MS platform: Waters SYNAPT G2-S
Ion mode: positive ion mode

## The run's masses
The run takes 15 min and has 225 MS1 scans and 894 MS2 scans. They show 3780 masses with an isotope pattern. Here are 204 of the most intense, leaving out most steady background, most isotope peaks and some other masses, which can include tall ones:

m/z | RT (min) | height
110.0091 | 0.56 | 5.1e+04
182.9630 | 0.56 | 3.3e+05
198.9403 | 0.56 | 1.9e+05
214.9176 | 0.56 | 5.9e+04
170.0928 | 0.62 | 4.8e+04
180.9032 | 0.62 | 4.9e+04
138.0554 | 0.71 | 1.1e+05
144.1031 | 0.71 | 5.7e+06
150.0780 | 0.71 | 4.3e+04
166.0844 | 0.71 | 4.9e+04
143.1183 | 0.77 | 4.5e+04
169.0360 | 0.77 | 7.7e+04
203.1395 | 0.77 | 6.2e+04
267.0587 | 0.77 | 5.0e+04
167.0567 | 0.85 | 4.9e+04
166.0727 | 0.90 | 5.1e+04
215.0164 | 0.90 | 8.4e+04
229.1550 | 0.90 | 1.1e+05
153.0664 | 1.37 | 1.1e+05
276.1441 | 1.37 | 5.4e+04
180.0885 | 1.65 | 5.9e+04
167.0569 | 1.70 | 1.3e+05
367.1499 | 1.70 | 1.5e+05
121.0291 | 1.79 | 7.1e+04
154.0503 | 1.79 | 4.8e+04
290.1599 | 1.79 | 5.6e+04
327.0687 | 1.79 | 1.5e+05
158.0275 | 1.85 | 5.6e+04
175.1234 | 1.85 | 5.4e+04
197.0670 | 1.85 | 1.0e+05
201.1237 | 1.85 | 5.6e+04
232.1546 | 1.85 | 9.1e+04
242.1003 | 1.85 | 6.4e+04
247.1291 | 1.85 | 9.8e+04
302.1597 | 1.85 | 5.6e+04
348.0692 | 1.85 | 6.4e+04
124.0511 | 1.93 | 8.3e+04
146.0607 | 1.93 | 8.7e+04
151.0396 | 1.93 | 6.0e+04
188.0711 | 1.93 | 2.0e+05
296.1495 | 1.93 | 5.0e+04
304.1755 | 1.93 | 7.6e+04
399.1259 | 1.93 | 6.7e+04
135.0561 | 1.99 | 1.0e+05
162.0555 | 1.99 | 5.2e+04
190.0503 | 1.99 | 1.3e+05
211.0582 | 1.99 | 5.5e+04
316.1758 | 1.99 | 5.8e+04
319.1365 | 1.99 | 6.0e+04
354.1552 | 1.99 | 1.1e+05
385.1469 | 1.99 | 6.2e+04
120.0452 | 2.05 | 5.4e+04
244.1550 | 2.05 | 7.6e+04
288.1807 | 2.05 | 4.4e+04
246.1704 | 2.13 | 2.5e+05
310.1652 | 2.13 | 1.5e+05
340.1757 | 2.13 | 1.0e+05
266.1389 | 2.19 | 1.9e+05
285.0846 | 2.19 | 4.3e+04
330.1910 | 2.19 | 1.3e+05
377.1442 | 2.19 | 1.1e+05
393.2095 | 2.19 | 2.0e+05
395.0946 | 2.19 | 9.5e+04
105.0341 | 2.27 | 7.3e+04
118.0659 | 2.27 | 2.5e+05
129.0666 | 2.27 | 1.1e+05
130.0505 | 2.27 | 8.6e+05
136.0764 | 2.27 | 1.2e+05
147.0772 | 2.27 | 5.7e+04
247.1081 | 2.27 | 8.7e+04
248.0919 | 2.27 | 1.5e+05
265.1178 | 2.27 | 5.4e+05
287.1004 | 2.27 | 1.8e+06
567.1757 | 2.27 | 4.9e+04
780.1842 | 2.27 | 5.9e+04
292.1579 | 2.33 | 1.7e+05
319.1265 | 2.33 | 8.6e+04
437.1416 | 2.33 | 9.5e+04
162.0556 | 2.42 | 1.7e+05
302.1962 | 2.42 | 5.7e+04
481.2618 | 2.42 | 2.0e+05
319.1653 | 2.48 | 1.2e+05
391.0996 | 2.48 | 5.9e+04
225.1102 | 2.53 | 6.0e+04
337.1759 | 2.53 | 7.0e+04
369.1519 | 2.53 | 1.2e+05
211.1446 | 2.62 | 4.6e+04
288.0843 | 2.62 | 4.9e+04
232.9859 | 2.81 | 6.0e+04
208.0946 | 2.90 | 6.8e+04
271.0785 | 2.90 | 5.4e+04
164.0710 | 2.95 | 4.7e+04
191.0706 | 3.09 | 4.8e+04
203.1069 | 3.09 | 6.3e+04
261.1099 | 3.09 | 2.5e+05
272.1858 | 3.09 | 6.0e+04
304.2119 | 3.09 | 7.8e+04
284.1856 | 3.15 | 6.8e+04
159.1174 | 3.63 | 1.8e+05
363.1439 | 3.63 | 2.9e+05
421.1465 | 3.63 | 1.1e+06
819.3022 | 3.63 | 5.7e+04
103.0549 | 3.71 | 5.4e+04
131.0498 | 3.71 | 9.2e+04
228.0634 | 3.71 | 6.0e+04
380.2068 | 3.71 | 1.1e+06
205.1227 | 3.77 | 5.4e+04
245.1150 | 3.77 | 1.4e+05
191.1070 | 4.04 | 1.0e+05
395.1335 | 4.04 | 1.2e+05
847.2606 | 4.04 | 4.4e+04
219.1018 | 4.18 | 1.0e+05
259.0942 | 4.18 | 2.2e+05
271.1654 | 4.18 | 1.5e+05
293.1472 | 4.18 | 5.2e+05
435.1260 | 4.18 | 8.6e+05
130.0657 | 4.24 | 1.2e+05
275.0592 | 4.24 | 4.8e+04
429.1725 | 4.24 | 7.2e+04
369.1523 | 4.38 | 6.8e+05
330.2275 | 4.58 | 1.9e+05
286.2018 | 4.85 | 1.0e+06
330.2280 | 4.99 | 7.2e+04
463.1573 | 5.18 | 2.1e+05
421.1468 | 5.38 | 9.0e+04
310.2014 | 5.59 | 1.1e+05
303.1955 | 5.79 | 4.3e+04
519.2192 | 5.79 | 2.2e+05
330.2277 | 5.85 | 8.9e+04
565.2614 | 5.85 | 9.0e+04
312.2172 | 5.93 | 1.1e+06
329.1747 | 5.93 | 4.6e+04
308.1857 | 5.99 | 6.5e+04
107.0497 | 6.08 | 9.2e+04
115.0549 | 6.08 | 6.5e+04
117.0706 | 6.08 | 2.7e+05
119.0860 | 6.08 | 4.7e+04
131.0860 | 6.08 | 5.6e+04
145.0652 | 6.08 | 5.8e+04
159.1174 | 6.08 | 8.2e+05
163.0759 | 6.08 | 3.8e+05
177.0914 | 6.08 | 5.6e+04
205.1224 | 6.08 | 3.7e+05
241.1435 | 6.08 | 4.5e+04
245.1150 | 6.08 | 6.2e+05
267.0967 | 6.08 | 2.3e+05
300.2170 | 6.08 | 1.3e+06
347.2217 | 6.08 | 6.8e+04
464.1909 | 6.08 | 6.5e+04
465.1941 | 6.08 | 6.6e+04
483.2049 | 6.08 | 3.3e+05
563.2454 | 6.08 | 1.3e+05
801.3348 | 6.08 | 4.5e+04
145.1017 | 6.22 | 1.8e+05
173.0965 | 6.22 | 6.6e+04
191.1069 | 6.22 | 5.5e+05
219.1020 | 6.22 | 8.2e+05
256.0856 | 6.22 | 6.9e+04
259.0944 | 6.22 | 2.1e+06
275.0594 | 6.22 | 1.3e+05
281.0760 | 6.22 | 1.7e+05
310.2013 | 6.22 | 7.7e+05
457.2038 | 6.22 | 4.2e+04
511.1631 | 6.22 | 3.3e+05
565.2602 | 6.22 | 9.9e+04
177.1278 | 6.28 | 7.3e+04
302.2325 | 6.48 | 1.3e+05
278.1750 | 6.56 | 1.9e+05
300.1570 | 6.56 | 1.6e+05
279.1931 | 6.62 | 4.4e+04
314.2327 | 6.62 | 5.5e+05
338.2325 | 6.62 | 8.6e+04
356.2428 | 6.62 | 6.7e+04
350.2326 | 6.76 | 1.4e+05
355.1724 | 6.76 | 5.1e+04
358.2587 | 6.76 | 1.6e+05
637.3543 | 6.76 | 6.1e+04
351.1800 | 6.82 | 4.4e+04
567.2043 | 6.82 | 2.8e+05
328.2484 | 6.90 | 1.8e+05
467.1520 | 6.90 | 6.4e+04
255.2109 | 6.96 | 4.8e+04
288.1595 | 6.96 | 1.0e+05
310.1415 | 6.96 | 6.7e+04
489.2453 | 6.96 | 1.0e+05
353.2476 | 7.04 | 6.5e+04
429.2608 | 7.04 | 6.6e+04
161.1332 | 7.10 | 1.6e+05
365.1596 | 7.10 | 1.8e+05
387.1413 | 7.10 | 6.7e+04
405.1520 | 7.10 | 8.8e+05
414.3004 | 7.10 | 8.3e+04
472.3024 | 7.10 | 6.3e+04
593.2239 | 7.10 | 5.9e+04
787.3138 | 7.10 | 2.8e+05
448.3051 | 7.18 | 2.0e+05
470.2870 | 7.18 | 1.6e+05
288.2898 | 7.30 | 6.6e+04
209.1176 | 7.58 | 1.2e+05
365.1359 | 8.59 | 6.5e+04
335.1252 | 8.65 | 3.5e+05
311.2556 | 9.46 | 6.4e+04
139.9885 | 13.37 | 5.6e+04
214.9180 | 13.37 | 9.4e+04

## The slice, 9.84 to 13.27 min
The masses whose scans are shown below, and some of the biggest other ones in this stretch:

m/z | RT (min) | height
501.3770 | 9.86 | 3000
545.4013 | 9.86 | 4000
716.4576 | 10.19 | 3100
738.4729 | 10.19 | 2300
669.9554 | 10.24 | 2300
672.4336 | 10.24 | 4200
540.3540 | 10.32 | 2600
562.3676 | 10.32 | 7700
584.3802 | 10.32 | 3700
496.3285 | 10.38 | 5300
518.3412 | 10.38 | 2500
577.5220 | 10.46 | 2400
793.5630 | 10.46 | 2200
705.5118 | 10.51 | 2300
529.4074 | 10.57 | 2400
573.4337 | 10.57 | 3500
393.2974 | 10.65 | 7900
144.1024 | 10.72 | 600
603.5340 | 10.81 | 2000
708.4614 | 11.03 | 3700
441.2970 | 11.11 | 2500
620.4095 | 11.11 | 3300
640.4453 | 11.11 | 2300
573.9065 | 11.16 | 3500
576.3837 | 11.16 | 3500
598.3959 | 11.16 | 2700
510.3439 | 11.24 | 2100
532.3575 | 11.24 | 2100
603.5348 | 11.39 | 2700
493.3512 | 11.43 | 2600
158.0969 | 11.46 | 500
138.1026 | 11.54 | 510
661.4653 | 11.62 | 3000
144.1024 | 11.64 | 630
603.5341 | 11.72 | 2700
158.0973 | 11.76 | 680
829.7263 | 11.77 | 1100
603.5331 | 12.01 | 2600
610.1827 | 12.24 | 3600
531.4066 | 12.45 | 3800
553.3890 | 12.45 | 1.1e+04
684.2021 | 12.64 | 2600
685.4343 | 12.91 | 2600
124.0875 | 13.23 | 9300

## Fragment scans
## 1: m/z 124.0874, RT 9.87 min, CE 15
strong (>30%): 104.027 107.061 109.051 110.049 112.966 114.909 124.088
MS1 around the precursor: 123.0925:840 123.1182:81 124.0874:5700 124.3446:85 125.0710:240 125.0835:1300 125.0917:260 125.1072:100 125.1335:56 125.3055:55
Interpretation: The ion is C6H10N3+. A better scan would help confirm this. Much of the strong signal is not assigned to this ion.

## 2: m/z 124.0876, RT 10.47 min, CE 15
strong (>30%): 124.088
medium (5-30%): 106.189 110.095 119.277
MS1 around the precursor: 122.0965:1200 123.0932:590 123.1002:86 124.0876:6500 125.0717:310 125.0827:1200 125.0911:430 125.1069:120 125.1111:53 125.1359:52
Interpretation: The ion is C6H10N3+. A better scan would help confirm this.

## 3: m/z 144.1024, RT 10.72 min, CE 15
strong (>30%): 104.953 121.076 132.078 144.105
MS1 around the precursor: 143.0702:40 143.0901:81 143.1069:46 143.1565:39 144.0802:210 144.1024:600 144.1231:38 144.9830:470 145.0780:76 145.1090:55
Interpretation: The ion is C7H14NO2+. A better scan would help confirm this.

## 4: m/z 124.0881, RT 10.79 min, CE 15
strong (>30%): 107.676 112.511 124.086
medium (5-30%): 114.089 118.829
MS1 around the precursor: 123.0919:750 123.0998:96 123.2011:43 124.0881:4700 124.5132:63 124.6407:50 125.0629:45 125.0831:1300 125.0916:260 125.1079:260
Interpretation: Best ion formula, uncertain: C6H10N3+. A better scan would help confirm this.

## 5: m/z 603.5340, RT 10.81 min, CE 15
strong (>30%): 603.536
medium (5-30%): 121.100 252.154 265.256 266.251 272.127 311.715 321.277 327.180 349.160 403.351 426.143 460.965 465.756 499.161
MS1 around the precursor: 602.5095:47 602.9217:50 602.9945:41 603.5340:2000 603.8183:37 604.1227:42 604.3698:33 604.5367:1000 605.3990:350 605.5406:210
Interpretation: Best ion formula, uncertain: C39H71O4+.

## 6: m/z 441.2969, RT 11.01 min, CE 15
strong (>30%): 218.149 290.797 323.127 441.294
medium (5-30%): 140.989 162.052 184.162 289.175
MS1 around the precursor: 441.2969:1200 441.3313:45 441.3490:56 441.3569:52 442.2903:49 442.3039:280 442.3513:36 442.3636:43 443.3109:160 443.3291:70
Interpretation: Best ion formula, uncertain: C26H42NaO4+. Another ion of the same compound would help confirm this. Much of the strong signal is not assigned to this ion.

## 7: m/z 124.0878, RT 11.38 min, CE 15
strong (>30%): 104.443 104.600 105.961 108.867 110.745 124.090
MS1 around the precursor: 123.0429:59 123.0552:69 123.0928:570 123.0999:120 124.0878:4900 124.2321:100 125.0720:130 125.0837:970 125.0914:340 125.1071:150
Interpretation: Best ion formula, uncertain: C6H10N3+. A better scan would help confirm this. Much of the strong signal is not assigned to this ion.

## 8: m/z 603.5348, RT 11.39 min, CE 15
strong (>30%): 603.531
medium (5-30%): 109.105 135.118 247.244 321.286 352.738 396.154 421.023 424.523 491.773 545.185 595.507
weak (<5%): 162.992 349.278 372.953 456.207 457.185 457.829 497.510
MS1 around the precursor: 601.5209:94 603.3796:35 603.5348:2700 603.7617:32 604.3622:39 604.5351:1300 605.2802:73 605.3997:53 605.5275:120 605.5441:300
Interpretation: Best ion formula, uncertain: C39H71O4+.

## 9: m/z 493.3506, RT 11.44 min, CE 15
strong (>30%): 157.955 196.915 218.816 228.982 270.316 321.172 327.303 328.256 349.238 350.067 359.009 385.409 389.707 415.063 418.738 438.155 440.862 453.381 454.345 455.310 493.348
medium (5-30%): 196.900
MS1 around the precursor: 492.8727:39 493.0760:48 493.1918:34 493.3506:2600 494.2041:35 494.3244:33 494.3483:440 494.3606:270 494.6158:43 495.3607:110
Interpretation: Best ion formula, uncertain: C27H50NaO6+. A better scan would help confirm this. Much of the strong signal is not assigned to this ion.

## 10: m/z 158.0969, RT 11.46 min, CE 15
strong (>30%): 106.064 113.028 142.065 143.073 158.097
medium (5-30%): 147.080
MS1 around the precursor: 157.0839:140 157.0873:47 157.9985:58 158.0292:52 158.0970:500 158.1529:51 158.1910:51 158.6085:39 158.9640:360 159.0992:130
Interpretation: Ion C11H12N+, likely [M+H]+ of C11H11N; structure open.
Fragment ions: m/z 106.064 C7H8N+ (loss of C4H4) | m/z 142.065 C10H8N+ (loss of CH4) | m/z 158.097 C11H12N+ precursor
Possible structures for C11H11N [M+H]+ (probability): 0.26 2,6-Dimethylquinoline, Cc1ccc2nc(C)ccc2c1 | 0.05 4,8-Dimethylquinoline, Cc1ccnc2c(C)cccc12 | 0.05 2-methylnaphthalen-1-amine, Cc1ccc2ccccc2c1N | 0.05 2,7-dimethylquinoline, Cc1ccc2ccc(C)nc2c1 | 0.59 none of these

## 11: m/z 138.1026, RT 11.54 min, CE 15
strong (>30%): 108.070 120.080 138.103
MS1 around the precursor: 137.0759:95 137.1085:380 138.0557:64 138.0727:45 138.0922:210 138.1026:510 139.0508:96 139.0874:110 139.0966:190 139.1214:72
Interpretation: The ion is C7H12N3+. A better scan would help confirm this. Much of the strong signal is not assigned to this ion.

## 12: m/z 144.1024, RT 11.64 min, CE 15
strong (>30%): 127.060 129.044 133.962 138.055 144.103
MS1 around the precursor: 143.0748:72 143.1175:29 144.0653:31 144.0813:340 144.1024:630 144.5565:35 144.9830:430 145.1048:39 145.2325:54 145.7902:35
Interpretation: Best ion formula, uncertain: C7H14NO2+. A better scan would help confirm this. Much of the strong signal is not assigned to this ion.

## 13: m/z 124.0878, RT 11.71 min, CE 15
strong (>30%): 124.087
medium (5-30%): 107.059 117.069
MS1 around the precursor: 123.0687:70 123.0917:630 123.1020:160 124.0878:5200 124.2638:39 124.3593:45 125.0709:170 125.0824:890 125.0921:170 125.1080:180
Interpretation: Ion C6H10N3+, likely [M+H]+ of C6H9N3; structure open. A better scan would help confirm this.
Fragment ions: m/z 107.059 C6H7N2+ (loss of NH3) | m/z 124.087 C6H10N3+ precursor
Possible structures for C6H9N3 [M+H]+ (probability): 0.25 benzene-1,3,5-triamine, Nc1cc(N)cc(N)c1 | 0.06 benzene-1,2,4-triamine, Nc1ccc(N)c(N)c1 | 0.04 2-amino-4,6-dimethylpyrimidine, Cc1cc(C)nc(N)n1 | 0.65 none of these

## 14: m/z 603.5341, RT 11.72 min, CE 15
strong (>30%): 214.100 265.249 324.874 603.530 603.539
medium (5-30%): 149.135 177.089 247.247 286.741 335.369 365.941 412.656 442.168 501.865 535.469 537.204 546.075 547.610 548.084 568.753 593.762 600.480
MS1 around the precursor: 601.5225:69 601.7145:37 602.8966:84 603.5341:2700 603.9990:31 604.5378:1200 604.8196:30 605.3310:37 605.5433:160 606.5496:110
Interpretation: Best ion formula, uncertain: C39H71O4+. Much of the strong signal is not assigned to this ion.

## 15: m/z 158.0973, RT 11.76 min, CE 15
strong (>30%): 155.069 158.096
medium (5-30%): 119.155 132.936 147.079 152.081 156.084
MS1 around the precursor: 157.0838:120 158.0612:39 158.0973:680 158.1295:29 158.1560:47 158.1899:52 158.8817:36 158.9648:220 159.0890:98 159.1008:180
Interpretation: The ion is C11H12N+. A better scan would help confirm this. Much of the strong signal is not assigned to this ion.

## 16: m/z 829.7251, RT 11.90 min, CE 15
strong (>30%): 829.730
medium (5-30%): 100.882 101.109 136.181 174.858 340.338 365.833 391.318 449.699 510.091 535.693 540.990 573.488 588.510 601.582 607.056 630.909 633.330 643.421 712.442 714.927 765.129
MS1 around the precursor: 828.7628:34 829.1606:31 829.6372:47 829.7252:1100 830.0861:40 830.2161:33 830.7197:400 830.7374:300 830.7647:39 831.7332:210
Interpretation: Best ion formula, uncertain: C53H97O6+. Another ion of the same compound would help confirm this. Much of the strong signal is not assigned to this ion.

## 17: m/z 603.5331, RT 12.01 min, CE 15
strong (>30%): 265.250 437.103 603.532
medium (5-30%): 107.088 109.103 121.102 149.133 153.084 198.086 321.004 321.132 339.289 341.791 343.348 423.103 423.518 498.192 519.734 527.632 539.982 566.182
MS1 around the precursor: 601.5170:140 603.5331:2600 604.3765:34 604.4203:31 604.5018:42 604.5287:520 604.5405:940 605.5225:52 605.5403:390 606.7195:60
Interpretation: The ion is C39H71O4+.

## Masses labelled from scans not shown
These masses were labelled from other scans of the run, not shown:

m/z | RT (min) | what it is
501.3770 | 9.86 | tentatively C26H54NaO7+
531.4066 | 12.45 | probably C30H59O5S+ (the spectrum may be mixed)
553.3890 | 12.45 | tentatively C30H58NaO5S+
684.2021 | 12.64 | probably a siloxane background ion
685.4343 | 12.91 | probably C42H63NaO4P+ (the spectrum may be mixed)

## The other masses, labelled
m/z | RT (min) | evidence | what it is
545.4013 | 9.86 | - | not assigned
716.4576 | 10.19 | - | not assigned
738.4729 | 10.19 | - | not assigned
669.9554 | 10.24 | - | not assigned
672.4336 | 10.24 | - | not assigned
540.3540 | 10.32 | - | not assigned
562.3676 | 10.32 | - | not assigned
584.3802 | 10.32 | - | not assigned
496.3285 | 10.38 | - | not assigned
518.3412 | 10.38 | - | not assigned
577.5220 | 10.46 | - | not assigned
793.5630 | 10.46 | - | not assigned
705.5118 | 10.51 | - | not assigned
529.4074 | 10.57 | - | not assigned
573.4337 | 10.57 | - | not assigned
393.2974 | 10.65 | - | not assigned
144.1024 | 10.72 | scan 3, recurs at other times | probably C7H14NO2+ (perhaps background, or a peak's tail)
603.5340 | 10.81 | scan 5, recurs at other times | tentatively C39H71O4+ (perhaps background, or a peak's tail)
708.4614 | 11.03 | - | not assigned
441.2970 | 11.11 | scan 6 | tentatively C26H42NaO4+ (the spectrum may be mixed)
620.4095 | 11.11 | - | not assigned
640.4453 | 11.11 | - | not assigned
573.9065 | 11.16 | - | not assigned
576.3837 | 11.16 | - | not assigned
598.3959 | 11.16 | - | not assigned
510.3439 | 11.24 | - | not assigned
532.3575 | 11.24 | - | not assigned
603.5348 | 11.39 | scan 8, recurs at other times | tentatively C39H71O4+ (perhaps background, or a peak's tail)
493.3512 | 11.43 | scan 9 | tentatively C27H50NaO6+ (the spectrum may be mixed)
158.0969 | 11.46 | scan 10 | probably C11H11N [M+H]+
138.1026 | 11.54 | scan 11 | probably C7H12N3+ (the spectrum may be mixed)
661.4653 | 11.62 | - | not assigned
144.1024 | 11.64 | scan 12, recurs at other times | tentatively C7H14NO2+ (the spectrum may be mixed) (perhaps background, or a peak's tail)
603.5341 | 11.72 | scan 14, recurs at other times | tentatively C39H71O4+ (the spectrum may be mixed) (perhaps background, or a peak's tail)
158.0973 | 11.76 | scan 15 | probably C11H12N+ (the spectrum may be mixed)
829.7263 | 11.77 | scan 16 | tentatively C53H97O6+ (the spectrum may be mixed)
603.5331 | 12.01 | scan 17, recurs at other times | probably C39H71O4+ (perhaps background, or a peak's tail)
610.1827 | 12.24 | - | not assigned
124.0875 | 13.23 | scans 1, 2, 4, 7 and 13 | probably C6H9N3 [M+H]+